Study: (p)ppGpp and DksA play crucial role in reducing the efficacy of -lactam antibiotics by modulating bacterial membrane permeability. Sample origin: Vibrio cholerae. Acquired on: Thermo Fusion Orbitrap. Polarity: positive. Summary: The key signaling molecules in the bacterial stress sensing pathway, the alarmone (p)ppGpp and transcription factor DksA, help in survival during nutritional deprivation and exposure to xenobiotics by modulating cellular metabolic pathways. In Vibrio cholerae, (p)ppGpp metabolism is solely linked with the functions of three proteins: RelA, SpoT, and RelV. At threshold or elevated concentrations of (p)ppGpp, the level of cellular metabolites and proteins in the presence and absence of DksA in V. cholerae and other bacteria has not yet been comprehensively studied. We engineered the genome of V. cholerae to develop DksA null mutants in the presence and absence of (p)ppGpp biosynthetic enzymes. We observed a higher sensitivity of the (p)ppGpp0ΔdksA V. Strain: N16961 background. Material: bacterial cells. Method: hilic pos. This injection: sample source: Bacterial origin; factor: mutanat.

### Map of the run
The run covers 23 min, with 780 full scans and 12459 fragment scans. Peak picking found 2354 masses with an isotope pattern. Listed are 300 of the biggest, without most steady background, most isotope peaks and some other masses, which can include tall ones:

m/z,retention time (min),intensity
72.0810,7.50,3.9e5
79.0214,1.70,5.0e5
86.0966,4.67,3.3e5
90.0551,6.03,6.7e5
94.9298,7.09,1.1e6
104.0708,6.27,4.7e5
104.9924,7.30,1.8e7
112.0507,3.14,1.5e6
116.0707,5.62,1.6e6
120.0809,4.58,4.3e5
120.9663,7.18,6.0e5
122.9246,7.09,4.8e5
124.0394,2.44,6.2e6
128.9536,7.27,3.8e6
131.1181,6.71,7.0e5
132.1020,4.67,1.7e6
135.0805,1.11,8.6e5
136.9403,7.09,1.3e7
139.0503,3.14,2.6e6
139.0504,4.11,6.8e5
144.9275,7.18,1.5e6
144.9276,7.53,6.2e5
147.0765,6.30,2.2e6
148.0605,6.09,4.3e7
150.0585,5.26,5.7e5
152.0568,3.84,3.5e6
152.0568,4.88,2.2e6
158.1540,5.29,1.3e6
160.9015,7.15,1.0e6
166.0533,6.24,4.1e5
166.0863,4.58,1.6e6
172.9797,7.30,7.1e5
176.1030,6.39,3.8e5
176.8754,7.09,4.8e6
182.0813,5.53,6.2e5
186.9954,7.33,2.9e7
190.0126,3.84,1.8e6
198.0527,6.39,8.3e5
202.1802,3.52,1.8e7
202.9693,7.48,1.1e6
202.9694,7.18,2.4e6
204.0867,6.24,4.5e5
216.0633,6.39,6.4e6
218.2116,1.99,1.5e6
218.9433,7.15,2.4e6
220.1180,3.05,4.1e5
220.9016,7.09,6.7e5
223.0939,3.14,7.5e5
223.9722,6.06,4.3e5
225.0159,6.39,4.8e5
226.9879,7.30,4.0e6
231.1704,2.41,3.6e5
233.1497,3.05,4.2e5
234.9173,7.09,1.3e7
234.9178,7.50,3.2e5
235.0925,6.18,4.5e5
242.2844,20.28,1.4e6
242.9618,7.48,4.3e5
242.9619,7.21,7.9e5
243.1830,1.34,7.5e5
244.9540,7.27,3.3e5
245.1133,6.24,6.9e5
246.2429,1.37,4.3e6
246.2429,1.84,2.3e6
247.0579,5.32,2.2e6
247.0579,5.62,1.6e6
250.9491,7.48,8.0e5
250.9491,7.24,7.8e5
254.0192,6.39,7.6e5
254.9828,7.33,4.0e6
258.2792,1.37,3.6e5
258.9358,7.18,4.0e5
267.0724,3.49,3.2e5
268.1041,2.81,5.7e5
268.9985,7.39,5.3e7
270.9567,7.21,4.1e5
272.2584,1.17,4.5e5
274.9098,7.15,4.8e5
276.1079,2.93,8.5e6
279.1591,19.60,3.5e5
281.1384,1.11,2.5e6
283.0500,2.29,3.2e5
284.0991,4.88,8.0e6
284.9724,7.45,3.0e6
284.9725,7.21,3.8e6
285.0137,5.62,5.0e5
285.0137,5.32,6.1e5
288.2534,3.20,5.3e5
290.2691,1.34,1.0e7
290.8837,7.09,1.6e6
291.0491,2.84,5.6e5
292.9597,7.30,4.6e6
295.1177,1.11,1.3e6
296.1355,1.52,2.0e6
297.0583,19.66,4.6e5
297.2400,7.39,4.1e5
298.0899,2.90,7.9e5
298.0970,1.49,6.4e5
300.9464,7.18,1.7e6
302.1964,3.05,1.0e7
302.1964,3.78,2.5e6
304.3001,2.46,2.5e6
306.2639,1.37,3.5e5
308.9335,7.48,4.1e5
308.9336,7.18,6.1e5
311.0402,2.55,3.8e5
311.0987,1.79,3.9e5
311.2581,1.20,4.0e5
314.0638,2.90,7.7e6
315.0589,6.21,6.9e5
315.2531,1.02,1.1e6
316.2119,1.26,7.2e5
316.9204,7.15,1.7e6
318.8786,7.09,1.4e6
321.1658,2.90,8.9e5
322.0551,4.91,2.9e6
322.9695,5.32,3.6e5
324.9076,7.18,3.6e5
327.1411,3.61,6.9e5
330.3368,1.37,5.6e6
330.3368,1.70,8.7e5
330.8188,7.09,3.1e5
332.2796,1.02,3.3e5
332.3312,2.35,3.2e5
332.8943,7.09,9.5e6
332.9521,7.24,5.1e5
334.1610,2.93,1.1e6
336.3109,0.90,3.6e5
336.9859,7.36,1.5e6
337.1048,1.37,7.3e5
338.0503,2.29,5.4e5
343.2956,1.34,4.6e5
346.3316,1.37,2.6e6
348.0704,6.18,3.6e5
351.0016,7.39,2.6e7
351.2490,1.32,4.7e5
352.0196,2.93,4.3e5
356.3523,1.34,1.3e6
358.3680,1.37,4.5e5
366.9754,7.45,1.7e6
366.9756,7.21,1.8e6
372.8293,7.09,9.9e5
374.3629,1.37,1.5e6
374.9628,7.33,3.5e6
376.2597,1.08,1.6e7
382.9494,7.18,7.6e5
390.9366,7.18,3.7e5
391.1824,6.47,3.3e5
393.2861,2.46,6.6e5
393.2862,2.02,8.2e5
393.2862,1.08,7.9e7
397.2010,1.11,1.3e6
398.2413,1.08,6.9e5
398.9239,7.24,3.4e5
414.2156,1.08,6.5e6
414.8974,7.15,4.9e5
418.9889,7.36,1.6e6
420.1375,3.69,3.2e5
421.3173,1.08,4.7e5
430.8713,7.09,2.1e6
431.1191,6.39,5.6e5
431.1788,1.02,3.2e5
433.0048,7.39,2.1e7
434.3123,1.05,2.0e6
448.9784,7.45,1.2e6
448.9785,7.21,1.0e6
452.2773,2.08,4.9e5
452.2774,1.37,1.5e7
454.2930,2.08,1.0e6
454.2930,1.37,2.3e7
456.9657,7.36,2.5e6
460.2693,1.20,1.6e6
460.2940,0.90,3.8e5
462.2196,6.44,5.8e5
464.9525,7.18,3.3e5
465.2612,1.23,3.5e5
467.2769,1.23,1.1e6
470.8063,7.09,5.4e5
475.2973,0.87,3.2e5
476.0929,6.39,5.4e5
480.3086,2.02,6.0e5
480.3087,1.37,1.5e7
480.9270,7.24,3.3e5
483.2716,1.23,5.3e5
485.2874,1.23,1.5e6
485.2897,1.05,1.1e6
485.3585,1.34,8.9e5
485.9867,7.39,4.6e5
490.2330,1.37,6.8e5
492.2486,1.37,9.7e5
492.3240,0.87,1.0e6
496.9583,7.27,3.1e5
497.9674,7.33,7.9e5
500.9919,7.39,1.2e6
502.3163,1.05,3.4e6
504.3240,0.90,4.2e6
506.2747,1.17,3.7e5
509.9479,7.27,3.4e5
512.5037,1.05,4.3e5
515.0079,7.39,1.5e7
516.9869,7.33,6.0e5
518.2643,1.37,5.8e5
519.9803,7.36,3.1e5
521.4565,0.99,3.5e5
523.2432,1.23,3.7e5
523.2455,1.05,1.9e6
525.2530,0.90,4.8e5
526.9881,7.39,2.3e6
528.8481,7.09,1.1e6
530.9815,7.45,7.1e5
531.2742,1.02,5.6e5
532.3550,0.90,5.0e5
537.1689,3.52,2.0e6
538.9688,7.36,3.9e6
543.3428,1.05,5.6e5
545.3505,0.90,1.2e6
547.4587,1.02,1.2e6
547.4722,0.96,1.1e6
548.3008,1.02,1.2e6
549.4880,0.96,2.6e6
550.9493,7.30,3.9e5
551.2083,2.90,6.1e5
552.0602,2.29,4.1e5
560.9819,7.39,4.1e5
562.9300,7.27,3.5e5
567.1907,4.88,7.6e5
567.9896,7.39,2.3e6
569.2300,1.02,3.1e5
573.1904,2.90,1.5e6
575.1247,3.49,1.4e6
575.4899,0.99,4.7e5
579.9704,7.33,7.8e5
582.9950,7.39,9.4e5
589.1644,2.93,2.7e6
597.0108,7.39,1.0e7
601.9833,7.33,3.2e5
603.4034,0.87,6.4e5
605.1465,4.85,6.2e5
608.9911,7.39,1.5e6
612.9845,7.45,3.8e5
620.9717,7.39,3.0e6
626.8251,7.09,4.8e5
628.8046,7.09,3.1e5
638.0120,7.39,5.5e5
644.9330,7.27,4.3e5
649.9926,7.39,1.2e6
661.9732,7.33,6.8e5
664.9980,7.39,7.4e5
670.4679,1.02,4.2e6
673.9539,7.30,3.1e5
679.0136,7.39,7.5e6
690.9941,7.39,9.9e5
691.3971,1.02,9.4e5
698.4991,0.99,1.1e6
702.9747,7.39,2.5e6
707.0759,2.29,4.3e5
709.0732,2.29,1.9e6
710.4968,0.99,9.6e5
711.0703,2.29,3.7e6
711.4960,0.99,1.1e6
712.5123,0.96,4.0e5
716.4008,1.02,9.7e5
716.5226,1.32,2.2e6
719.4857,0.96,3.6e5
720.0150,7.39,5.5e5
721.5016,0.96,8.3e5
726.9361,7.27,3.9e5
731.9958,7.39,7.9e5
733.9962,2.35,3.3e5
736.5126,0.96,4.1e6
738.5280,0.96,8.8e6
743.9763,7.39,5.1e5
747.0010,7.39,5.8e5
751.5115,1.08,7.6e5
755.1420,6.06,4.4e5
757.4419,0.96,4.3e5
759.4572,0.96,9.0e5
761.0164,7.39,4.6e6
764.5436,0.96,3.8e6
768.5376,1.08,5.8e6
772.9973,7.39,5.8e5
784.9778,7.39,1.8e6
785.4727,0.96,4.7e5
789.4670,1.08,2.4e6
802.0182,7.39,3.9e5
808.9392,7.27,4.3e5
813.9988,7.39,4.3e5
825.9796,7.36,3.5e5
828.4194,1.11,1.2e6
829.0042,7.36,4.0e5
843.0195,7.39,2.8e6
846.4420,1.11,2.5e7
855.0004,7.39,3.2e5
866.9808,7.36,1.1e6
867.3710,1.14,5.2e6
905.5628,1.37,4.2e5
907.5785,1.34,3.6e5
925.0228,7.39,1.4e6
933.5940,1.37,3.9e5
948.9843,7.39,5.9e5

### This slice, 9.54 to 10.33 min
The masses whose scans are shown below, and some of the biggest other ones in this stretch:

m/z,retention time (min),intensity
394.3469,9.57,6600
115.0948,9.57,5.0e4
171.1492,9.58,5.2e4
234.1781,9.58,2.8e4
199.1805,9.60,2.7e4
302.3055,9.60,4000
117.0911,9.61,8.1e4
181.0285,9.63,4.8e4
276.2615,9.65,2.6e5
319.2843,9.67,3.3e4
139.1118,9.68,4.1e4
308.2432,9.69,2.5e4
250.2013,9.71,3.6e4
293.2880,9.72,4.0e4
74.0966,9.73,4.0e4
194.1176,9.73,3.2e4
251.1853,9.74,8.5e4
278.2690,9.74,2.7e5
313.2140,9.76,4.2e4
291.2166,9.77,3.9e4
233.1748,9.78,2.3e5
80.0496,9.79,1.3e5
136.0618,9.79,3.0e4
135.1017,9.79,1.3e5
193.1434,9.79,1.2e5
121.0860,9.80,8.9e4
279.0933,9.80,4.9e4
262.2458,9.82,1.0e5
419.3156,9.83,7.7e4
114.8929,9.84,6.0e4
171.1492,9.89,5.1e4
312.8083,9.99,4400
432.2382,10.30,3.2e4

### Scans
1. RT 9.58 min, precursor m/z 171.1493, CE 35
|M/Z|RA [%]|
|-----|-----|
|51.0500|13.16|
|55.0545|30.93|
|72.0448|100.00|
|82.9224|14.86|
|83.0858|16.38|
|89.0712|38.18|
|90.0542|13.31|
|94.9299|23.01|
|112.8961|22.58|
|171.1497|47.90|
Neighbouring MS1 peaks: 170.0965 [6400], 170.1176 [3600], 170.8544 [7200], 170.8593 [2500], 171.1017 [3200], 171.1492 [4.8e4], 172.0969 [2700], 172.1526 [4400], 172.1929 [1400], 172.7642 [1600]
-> [M+H]+ of C9H18N2O; best candidate, uncertain: 3-Cyclohexyl-1,1-dimethylurea, CN(C)C(=O)NC1CCCCC1. Confidence 0.59.
Assigned peaks: 55.0545: C4H7+ | 72.0448: C3H6NO+ (loss of C6H13N) | 83.0858: C6H11+ (loss of C3H8N2O) | 89.0712: C3H9N2O+ (loss of C6H10) | 171.1497: C9H19N2O+ (precursor)
Chance of each structure for C9H18N2O [M+H]+: 59% 3-Cyclohexyl-1,1-dimethylurea, CN(C)C(=O)NC1CCCCC1 | 5% N,N,4,4,6-pentamethyl-5,6-dihydro-1,3-oxazin-2-amine, CC1CC(C)(C)N=C(N(C)C)O1 | 36% not listed

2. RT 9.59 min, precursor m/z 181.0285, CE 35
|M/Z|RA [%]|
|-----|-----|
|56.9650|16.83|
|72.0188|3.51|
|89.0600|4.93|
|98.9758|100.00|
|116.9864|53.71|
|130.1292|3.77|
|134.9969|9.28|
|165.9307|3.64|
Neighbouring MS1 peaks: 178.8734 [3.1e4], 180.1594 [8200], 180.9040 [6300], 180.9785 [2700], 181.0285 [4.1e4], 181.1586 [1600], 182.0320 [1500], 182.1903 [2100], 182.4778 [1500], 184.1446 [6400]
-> Likely inorganic or metal-containing ion. Confidence 0.80.

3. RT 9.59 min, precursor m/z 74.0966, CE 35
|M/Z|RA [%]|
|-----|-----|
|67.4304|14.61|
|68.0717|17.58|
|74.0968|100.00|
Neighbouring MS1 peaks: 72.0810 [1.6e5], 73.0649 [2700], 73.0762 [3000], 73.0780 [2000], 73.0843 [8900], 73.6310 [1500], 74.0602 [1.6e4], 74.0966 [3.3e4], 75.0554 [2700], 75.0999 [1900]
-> Best ion formula, uncertain: C4H12N+. A better scan would help confirm this.

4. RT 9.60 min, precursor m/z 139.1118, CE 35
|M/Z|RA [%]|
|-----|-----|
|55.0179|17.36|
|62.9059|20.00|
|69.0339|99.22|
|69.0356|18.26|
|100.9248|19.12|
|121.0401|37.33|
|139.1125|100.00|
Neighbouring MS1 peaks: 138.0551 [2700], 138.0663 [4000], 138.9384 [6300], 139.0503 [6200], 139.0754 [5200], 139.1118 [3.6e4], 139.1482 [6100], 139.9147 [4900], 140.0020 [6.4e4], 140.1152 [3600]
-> C9H15O+; most likely C9H14O as [M+H]+. No structure assigned. Confidence 0.74.
Assigned peaks: 55.0179: C3H3O+ (loss of C6H12) | 69.0339: C4H5O+ (loss of C5H10) | 139.1125: C9H15O+ (precursor)
Chance of each structure for C9H14O [M+H]+: 35% Isophorone, CC1=CC(=O)CC(C)(C)C1 | 4% Nona-2,5-dien-4-one, CC=CC(=O)C=CCCC | 61% not listed

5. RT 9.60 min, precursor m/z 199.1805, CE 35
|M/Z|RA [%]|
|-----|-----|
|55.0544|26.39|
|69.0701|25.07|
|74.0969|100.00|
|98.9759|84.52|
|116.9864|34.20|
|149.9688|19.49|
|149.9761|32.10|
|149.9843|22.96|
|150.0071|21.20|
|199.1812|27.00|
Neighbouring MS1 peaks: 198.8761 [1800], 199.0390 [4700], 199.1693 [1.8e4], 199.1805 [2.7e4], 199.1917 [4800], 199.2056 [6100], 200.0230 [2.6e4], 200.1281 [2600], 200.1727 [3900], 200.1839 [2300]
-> C11H23N2O+; most likely C11H22N2O as [M+H]+. No structure assigned. Much of the strong signal is not assigned to this ion. The spectrum may be mixed.

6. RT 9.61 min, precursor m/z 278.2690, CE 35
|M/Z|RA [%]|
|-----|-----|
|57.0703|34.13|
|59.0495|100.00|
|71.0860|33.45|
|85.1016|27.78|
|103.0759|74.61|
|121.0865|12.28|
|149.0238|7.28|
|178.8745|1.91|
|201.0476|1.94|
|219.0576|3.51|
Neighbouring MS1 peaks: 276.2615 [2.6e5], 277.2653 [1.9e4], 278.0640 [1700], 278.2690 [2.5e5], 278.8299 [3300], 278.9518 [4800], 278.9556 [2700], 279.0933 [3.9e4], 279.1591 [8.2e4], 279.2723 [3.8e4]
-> [M+NH4]+ of C15H32O3; a weak lead is 1-[2-(2-methoxyethoxy)ethoxy]decane, CCCCCCCCCCOCCOCCOC or something close to it. Confidence 0.52. Likely class: Organooxygen compounds.
Assigned peaks: 57.0703: C4H9+ | 59.0495: C3H7O+ | 71.0860: C5H11+ | 85.1016: C6H13+ | 103.0759: C5H11O2+ | 121.0865: C5H13O3+

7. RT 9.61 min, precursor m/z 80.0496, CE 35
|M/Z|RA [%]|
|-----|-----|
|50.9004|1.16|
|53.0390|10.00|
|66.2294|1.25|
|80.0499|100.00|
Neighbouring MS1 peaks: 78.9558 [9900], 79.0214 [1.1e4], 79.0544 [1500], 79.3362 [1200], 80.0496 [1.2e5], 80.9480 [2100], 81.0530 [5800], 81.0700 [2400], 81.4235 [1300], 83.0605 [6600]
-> The ion is C5H6N+. A better scan would help confirm this. Confidence 0.97.
Assigned peaks: 53.0390: C4H5+ (loss of HCN) | 80.0499: C5H6N+ (precursor)

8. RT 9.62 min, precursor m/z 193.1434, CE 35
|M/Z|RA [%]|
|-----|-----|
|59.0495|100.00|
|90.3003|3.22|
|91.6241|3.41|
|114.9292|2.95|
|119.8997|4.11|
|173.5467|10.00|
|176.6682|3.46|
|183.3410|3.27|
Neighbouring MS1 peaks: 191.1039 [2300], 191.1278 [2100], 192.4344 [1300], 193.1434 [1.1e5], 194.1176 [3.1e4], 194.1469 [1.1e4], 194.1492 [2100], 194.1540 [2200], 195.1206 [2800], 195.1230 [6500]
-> The ion is C9H21O4+. Confidence 0.97.
Assigned peaks: 59.0495: C3H7O+

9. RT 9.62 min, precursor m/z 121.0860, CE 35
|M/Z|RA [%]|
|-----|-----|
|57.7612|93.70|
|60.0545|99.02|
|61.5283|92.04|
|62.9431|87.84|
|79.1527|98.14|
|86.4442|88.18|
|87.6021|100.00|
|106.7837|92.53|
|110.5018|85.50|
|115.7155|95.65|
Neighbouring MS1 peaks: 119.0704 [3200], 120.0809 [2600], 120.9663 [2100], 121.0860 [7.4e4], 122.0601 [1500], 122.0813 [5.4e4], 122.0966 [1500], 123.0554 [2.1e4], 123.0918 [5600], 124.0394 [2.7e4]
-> Best ion formula, uncertain: C5H13O3+. A better scan would help confirm this. Much of the strong signal is not assigned to this ion.

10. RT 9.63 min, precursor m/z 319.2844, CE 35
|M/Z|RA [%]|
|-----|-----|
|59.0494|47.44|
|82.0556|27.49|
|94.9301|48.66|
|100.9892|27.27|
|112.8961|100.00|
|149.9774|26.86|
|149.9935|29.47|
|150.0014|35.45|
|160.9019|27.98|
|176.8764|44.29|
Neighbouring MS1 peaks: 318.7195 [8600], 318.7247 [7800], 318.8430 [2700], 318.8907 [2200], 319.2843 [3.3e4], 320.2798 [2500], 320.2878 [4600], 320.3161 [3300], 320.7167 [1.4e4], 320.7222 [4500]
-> Best ion formula, uncertain: C18H39O4+. Another ion of the same compound would help confirm this. Much of the strong signal is not assigned to this ion.

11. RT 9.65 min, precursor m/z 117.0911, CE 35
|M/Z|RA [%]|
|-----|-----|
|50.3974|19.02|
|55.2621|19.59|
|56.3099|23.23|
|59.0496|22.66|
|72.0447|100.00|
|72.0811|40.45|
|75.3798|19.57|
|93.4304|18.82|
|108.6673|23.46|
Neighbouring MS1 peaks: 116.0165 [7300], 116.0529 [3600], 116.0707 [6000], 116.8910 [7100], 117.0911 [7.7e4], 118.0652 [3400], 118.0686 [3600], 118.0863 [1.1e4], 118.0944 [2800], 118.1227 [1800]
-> C6H13O2+; most likely C6H12O2 as [M+H]+. No structure assigned. Much of the strong signal is not assigned to this ion.

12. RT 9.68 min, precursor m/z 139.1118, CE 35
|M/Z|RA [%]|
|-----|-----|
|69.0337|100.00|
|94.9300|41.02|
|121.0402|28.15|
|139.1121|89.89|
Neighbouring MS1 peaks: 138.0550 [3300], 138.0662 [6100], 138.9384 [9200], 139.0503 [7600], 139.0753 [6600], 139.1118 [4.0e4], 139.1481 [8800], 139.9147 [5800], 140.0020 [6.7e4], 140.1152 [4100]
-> C9H15O+; most likely C9H14O as [M+H]+. No structure assigned. Confidence 0.88.
Assigned peaks: 69.0337: C4H5O+ (loss of C5H10) | 139.1121: C9H15O+ (precursor)
Chance of each structure for C9H14O [M+H]+: 28% Isophorone, CC1=CC(=O)CC(C)(C)C1 | 9% 2-pentylfuran, CCCCCc1ccco1 | 63% not listed

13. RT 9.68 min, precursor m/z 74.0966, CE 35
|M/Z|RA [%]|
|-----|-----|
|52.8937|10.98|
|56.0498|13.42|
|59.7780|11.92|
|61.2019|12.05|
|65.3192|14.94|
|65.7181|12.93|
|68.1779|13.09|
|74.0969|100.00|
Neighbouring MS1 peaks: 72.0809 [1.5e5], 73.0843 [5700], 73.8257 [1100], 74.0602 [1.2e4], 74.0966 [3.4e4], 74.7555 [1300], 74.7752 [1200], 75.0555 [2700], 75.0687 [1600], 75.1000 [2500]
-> The ion is C4H12N+. A better scan would help confirm this.

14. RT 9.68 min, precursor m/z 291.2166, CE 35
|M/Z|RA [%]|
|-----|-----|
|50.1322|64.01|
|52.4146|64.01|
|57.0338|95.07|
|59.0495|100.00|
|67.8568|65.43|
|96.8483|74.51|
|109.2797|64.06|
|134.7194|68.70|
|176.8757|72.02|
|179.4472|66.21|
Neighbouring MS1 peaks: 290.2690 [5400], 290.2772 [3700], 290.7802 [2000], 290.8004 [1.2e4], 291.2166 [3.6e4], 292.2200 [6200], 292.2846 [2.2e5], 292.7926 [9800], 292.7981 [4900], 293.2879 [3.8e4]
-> Best ion formula, uncertain: C15H31O5+. Much of the strong signal is not assigned to this ion.

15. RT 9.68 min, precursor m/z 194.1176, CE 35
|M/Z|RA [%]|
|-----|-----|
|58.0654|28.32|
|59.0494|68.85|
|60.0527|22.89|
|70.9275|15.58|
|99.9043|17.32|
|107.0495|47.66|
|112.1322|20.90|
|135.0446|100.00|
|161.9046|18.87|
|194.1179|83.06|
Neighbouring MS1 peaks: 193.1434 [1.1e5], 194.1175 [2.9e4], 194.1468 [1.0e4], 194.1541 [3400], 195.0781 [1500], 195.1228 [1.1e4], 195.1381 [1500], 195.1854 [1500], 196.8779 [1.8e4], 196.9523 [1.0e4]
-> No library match. Formula: undetermined. Mass differences fit C3H9N to 135.0446.

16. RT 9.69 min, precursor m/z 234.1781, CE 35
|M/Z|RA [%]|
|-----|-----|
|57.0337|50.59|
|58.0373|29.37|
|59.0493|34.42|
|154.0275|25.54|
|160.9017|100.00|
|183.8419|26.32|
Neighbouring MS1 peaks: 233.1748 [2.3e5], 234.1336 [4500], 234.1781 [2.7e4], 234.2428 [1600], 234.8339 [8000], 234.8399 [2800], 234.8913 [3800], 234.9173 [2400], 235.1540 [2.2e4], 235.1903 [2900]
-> The ion is C12H25O4+. The selected precursor is its M+1 isotope peak.

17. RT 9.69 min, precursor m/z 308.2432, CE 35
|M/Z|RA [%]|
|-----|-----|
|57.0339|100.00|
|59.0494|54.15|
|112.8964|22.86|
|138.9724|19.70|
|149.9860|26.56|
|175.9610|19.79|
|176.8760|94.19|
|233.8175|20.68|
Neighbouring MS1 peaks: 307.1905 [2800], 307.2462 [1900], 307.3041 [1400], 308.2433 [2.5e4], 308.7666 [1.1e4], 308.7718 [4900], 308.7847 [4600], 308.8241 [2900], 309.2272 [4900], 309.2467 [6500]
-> The ion is C15H34NO5+. Another ion of the same compound would help confirm this. Much of the strong signal is not assigned to this ion. The spectrum may be mixed.

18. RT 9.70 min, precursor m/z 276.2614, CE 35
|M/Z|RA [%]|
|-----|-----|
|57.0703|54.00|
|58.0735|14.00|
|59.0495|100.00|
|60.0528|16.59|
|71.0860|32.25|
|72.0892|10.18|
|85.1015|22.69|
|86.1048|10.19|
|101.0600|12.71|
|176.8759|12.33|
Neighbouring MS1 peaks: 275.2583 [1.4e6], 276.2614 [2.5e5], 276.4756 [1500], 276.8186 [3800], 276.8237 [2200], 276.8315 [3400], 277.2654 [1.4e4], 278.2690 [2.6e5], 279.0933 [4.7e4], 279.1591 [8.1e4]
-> C16H35O3+; most likely C16H34O3 as [M+H]+. No structure assigned. The selected precursor is its M+1 isotope peak. Confidence 0.92.

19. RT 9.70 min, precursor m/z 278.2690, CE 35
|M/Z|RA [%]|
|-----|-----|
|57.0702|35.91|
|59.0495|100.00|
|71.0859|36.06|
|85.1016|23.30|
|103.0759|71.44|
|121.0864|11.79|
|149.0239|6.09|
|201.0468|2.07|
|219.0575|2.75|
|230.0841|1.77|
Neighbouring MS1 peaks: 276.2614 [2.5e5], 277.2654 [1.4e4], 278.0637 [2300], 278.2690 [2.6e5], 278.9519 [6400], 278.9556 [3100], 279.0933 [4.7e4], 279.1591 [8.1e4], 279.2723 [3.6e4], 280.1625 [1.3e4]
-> [M+NH4]+ of C15H32O3; a weak lead is 1-[2-(2-methoxyethoxy)ethoxy]decane, CCCCCCCCCCOCCOCCOC or something close to it. Confidence 0.52.
Assigned peaks: 57.0702: C4H9+ | 59.0495: C3H7O+ | 71.0859: C5H11+ | 85.1016: C6H13+ | 103.0759: C5H11O2+ | 121.0864: C5H13O3+

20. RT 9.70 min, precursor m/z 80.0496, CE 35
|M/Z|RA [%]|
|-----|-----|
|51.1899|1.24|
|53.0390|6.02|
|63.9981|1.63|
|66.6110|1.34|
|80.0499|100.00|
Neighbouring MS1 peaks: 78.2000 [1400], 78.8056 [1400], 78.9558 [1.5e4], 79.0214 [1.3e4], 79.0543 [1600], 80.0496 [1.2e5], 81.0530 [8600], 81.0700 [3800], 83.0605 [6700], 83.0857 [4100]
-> The ion is C5H6N+. Confidence 1.00.
Assigned peaks: 53.0390: C4H5+ (loss of HCN) | 80.0499: C5H6N+ (precursor)

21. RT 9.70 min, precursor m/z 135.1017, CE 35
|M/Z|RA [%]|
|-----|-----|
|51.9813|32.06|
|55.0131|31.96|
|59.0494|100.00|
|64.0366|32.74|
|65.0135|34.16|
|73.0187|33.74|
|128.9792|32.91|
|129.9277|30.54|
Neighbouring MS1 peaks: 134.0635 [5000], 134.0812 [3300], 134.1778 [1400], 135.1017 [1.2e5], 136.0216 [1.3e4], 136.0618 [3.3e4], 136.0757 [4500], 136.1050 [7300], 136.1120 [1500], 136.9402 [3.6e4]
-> C6H15O3+; most likely C6H14O3 as [M+H]+. No structure assigned. Much of the strong signal is not assigned to this ion.

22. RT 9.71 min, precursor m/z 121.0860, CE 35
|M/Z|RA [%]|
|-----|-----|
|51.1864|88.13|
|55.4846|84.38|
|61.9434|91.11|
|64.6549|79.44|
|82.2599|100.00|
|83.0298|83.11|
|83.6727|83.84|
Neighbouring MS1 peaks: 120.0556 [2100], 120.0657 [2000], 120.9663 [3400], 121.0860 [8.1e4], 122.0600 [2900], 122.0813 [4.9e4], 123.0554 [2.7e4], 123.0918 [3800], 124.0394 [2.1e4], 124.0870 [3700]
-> The ion is C5H13O3+. A better scan would help confirm this. Much of the strong signal is not assigned to this ion.

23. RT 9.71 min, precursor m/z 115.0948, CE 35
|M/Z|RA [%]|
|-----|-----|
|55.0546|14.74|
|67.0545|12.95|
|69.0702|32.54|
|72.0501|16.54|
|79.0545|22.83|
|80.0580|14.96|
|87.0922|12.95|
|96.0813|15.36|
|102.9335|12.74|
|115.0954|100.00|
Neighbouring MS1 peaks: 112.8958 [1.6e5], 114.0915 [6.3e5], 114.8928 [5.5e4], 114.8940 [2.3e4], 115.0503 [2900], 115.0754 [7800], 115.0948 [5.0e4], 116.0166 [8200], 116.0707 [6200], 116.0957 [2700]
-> [M+H]+ of C6H11NO; best candidate, uncertain: Caprolactam, OC1=NCCCCC1. The selected precursor is its M+1 isotope peak. Confidence 0.68. The spectrum may be mixed.

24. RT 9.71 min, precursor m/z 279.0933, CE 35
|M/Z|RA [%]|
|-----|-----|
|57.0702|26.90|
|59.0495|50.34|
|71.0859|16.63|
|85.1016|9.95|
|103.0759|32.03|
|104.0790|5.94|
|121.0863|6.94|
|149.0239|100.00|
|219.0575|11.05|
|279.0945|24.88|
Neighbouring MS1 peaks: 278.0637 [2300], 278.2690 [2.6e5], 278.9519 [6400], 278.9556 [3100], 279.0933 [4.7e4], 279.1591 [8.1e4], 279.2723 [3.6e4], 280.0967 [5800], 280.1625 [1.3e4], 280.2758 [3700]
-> Best ion formula, uncertain: C18H16OP+. Much of the strong signal is not assigned to this ion. The spectrum may be mixed.

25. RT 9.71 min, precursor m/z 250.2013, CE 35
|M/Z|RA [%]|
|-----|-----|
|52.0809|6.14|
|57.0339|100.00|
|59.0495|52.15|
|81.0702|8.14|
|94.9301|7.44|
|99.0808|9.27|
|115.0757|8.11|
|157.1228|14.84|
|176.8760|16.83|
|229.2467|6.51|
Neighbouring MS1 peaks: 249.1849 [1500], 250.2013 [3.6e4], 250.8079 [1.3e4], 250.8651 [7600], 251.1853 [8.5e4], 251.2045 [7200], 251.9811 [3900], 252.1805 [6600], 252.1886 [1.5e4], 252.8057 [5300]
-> Best ion formula, uncertain: C12H28NO4+. Confidence 0.67.
Assigned peaks: 57.0339: C3H5O+ | 59.0495: C3H7O+ | 81.0702: C6H9+ | 99.0808: C6H11O+ | 115.0757: C6H11O2+ | 157.1228: C9H17O2+
Chance of each structure for C12H24O4 [M+NH4]+: 31% C=CCOCC(C)OCC(C)OCC(C)O | 5% 2-[2-(2-prop-2-enoxypropoxy)propoxy]propan-1-ol, C=CCOC(C)COC(C)COC(C)CO | 64% not listed

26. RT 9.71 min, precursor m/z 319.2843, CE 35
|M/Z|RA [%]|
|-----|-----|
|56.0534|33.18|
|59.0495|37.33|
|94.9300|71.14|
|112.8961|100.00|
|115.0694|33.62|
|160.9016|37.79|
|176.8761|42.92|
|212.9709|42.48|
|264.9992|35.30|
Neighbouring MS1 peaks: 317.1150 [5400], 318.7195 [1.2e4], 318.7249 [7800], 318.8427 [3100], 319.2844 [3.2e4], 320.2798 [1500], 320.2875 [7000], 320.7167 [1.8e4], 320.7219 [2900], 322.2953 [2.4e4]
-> Best ion formula, uncertain: C18H39O4+. Another ion of the same compound would help confirm this. Much of the strong signal is not assigned to this ion.

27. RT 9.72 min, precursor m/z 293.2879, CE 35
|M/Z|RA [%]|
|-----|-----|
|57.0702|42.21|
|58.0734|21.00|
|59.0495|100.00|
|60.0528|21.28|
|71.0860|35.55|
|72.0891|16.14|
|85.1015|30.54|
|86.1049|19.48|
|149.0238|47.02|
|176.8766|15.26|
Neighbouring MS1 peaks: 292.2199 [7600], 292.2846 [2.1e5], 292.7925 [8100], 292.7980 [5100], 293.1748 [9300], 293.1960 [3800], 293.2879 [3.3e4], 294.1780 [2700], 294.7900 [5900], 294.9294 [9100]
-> C16H38NO3+; most likely C16H34O3 as [M+NH4]+. No structure assigned. The selected precursor is its M+1 isotope peak. Confidence 0.89.

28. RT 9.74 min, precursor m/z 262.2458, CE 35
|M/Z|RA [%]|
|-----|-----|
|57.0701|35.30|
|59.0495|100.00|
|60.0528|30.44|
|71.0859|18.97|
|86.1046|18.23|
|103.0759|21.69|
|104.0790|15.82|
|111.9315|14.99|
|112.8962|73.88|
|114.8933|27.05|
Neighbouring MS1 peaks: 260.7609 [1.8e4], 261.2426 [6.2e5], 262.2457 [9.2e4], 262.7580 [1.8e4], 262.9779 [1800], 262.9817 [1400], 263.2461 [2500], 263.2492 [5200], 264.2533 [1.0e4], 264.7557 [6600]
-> The ion is C15H33O3+. The selected precursor is its M+1 isotope peak.

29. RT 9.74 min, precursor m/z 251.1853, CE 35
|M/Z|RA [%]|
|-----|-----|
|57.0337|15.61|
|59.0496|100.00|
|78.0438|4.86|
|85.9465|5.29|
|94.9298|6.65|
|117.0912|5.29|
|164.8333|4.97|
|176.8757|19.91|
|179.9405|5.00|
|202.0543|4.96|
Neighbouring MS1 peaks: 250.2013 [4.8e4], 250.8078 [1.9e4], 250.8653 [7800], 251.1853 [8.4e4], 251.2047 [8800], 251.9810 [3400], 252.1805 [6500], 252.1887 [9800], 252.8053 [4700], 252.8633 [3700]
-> Best ion formula, uncertain: C12H27O5+. A better scan would help confirm this. Confidence 0.70.
Assigned peaks: 57.0337: C3H5O+ | 59.0496: C3H7O+ | 117.0912: C6H13O2+
Chance of each structure for C12H26O5 [M+H]+: 25% Tetrapropylene glycol, CC(O)COC(C)COC(C)COC(C)CO | 75% not listed

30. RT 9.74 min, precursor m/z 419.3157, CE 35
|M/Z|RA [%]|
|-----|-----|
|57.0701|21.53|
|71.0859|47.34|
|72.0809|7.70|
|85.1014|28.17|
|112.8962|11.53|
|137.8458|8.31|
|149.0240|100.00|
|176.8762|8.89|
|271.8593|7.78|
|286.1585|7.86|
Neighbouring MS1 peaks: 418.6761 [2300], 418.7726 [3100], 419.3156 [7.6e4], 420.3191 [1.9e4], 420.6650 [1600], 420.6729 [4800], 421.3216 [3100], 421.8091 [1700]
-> C26H43O4+; most likely C26H42O4 as [M+H]+. No structure assigned. Confidence 0.93. Likely class: Benzene and substituted derivatives. A better scan would help confirm this.
Assigned peaks: 57.0701: C4H9+ | 71.0859: C5H11+ | 85.1014: C6H13+ | 149.0240: C8H5O3+

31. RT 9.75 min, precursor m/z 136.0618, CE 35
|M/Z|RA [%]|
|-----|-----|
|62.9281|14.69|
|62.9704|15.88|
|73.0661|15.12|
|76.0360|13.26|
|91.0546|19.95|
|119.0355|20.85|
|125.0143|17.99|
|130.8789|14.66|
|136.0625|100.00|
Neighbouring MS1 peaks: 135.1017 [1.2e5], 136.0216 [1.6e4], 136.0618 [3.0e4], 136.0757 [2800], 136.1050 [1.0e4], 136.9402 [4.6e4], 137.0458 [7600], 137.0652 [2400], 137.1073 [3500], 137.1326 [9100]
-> The ion is C5H6N5+. The spectrum may be mixed.

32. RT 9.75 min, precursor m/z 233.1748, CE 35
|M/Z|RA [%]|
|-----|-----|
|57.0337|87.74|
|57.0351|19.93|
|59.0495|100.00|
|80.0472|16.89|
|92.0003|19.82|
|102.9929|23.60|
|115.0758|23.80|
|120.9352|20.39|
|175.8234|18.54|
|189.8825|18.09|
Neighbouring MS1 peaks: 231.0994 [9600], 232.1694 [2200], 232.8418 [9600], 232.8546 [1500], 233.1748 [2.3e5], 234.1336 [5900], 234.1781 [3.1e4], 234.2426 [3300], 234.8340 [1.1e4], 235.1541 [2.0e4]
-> The ion is C12H25O4+. A better scan would help confirm this. Confidence 0.97.
Assigned peaks: 57.0337: C3H5O+ | 59.0495: C3H7O+ | 115.0758: C6H11O2+

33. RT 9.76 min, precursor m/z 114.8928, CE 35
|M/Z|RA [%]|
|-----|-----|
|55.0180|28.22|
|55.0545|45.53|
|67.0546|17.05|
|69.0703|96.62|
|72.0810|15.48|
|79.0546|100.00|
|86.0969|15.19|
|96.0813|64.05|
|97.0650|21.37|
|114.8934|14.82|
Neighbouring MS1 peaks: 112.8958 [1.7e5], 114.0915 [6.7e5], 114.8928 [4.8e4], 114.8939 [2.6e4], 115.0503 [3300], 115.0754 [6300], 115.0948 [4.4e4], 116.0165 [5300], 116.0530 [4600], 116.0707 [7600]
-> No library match. Formula: undetermined. The spectrum may be mixed.

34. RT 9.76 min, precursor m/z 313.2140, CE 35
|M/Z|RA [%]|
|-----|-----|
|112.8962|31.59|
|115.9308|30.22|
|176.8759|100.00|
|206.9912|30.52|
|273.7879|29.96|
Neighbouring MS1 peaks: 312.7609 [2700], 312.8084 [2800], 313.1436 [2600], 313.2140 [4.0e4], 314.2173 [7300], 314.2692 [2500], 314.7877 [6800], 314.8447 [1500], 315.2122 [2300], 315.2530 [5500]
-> The ion is C16H34KO3+. Another ion of the same compound would help confirm this. Much of the strong signal is not assigned to this ion.

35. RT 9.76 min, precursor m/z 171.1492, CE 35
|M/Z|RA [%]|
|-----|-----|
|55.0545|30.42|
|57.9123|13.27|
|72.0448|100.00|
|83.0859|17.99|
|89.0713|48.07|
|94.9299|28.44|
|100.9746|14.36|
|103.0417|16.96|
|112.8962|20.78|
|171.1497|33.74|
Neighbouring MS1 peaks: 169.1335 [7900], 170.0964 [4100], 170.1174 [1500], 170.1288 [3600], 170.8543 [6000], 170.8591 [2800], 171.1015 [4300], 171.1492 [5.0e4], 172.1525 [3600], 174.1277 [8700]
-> [M+H]+ of C9H18N2O; best candidate, uncertain: 3-Cyclohexyl-1,1-dimethylurea, CN(C)C(=O)NC1CCCCC1. Confidence 0.59.
Assigned peaks: 55.0545: C4H7+ | 72.0448: C3H6NO+ (loss of C6H13N) | 83.0859: C6H11+ (loss of C3H8N2O) | 89.0713: C3H9N2O+ (loss of C6H10) | 171.1497: C9H19N2O+ (precursor)
Chance of each structure for C9H18N2O [M+H]+: 59% 3-Cyclohexyl-1,1-dimethylurea, CN(C)C(=O)NC1CCCCC1 | 5% N,N,4,4,6-pentamethyl-5,6-dihydro-1,3-oxazin-2-amine, CC1CC(C)(C)N=C(N(C)C)O1 | 36% not listed

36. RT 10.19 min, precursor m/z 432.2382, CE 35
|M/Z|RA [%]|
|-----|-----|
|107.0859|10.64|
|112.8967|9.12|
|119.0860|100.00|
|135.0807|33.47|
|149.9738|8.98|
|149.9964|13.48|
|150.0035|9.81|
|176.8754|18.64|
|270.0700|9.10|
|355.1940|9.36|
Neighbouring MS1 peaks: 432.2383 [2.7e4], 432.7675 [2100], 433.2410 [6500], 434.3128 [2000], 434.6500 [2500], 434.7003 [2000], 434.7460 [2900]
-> Best ion formula, uncertain: C24H34NO6+. A better scan would help confirm this. Confidence 0.72.
Assigned peaks: 107.0859: C8H11+ | 119.0860: C9H11+ | 135.0807: C9H11O+ | 150.0035: C3H4NO6+

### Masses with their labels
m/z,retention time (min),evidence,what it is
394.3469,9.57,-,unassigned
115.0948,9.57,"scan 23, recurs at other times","perhaps an isotope peak of C6H12NO+ (perhaps background, or a peak's tail)"
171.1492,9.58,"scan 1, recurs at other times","tentatively 3-Cyclohexyl-1,1-dimethylurea, C9H18N2O [M+H]+ (perhaps background, or a peak's tail)"
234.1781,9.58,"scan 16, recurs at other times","perhaps an isotope peak of C12H25O4+ (perhaps background, or a peak's tail)"
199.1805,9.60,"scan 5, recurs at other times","probably C11H22N2O [M+H]+ (the spectrum may be mixed) (perhaps background, or a peak's tail)"
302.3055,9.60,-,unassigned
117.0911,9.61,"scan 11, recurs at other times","probably C6H12O2 [M+H]+ (the spectrum may be mixed) (perhaps background, or a peak's tail)"
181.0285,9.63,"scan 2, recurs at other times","probably an inorganic or metal-containing ion (perhaps background, or a peak's tail)"
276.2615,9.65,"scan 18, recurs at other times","perhaps an isotope peak of C16H35O3+ (perhaps background, or a peak's tail)"
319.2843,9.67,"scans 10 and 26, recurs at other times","tentatively C18H39O4+ (the spectrum may be mixed) (perhaps background, or a peak's tail)"
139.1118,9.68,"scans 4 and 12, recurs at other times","probably C9H14O [M+H]+ (perhaps background, or a peak's tail)"
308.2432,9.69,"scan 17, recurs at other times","probably C15H34NO5+ (the spectrum may be mixed) (perhaps background, or a peak's tail)"
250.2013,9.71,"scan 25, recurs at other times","tentatively C12H28NO4+ (perhaps background, or a peak's tail)"
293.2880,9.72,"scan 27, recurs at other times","perhaps an isotope peak of C16H38NO3+ (perhaps background, or a peak's tail)"
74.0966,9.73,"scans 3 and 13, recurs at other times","tentatively C4H12N+ (perhaps background, or a peak's tail)"
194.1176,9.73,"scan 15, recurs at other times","unassigned (perhaps background, or a peak's tail)"
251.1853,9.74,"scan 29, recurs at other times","tentatively C12H27O5+ (perhaps background, or a peak's tail)"
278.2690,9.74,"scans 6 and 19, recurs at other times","tentatively 1-[2-(2-methoxyethoxy)ethoxy]decane or an isomer, C15H32O3 [M+NH4]+, usually a lab contaminant (perhaps background, or a peak's tail)"
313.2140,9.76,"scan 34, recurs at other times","probably C16H34KO3+ (the spectrum may be mixed) (perhaps background, or a peak's tail)"
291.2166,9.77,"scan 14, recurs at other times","tentatively C15H31O5+ (the spectrum may be mixed) (perhaps background, or a peak's tail)"
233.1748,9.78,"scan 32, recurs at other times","probably C12H25O4+ (perhaps background, or a peak's tail)"
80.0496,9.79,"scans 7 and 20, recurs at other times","probably C5H6N+ (perhaps background, or a peak's tail)"
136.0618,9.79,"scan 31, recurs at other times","probably C5H6N5+ (the spectrum may be mixed) (perhaps background, or a peak's tail)"
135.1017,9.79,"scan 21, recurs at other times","probably C6H14O3 [M+H]+ (the spectrum may be mixed) (perhaps background, or a peak's tail)"
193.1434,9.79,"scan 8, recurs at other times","C9H21O4+ (perhaps background, or a peak's tail)"
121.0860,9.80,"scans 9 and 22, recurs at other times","tentatively C5H13O3+ (the spectrum may be mixed) (perhaps background, or a peak's tail)"
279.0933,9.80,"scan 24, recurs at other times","tentatively C18H16OP+ (the spectrum may be mixed) (perhaps background, or a peak's tail)"
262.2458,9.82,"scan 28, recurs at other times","perhaps an isotope peak of C15H33O3+ (perhaps background, or a peak's tail)"
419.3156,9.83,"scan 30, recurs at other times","probably C26H42O4 [M+H]+ (perhaps background, or a peak's tail)"
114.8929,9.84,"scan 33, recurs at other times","unassigned (perhaps background, or a peak's tail)"
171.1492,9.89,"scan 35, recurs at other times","tentatively 3-Cyclohexyl-1,1-dimethylurea, C9H18N2O [M+H]+ (perhaps background, or a peak's tail)"
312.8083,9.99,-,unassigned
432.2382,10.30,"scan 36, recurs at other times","tentatively C24H34NO6+ (perhaps background, or a peak's tail)"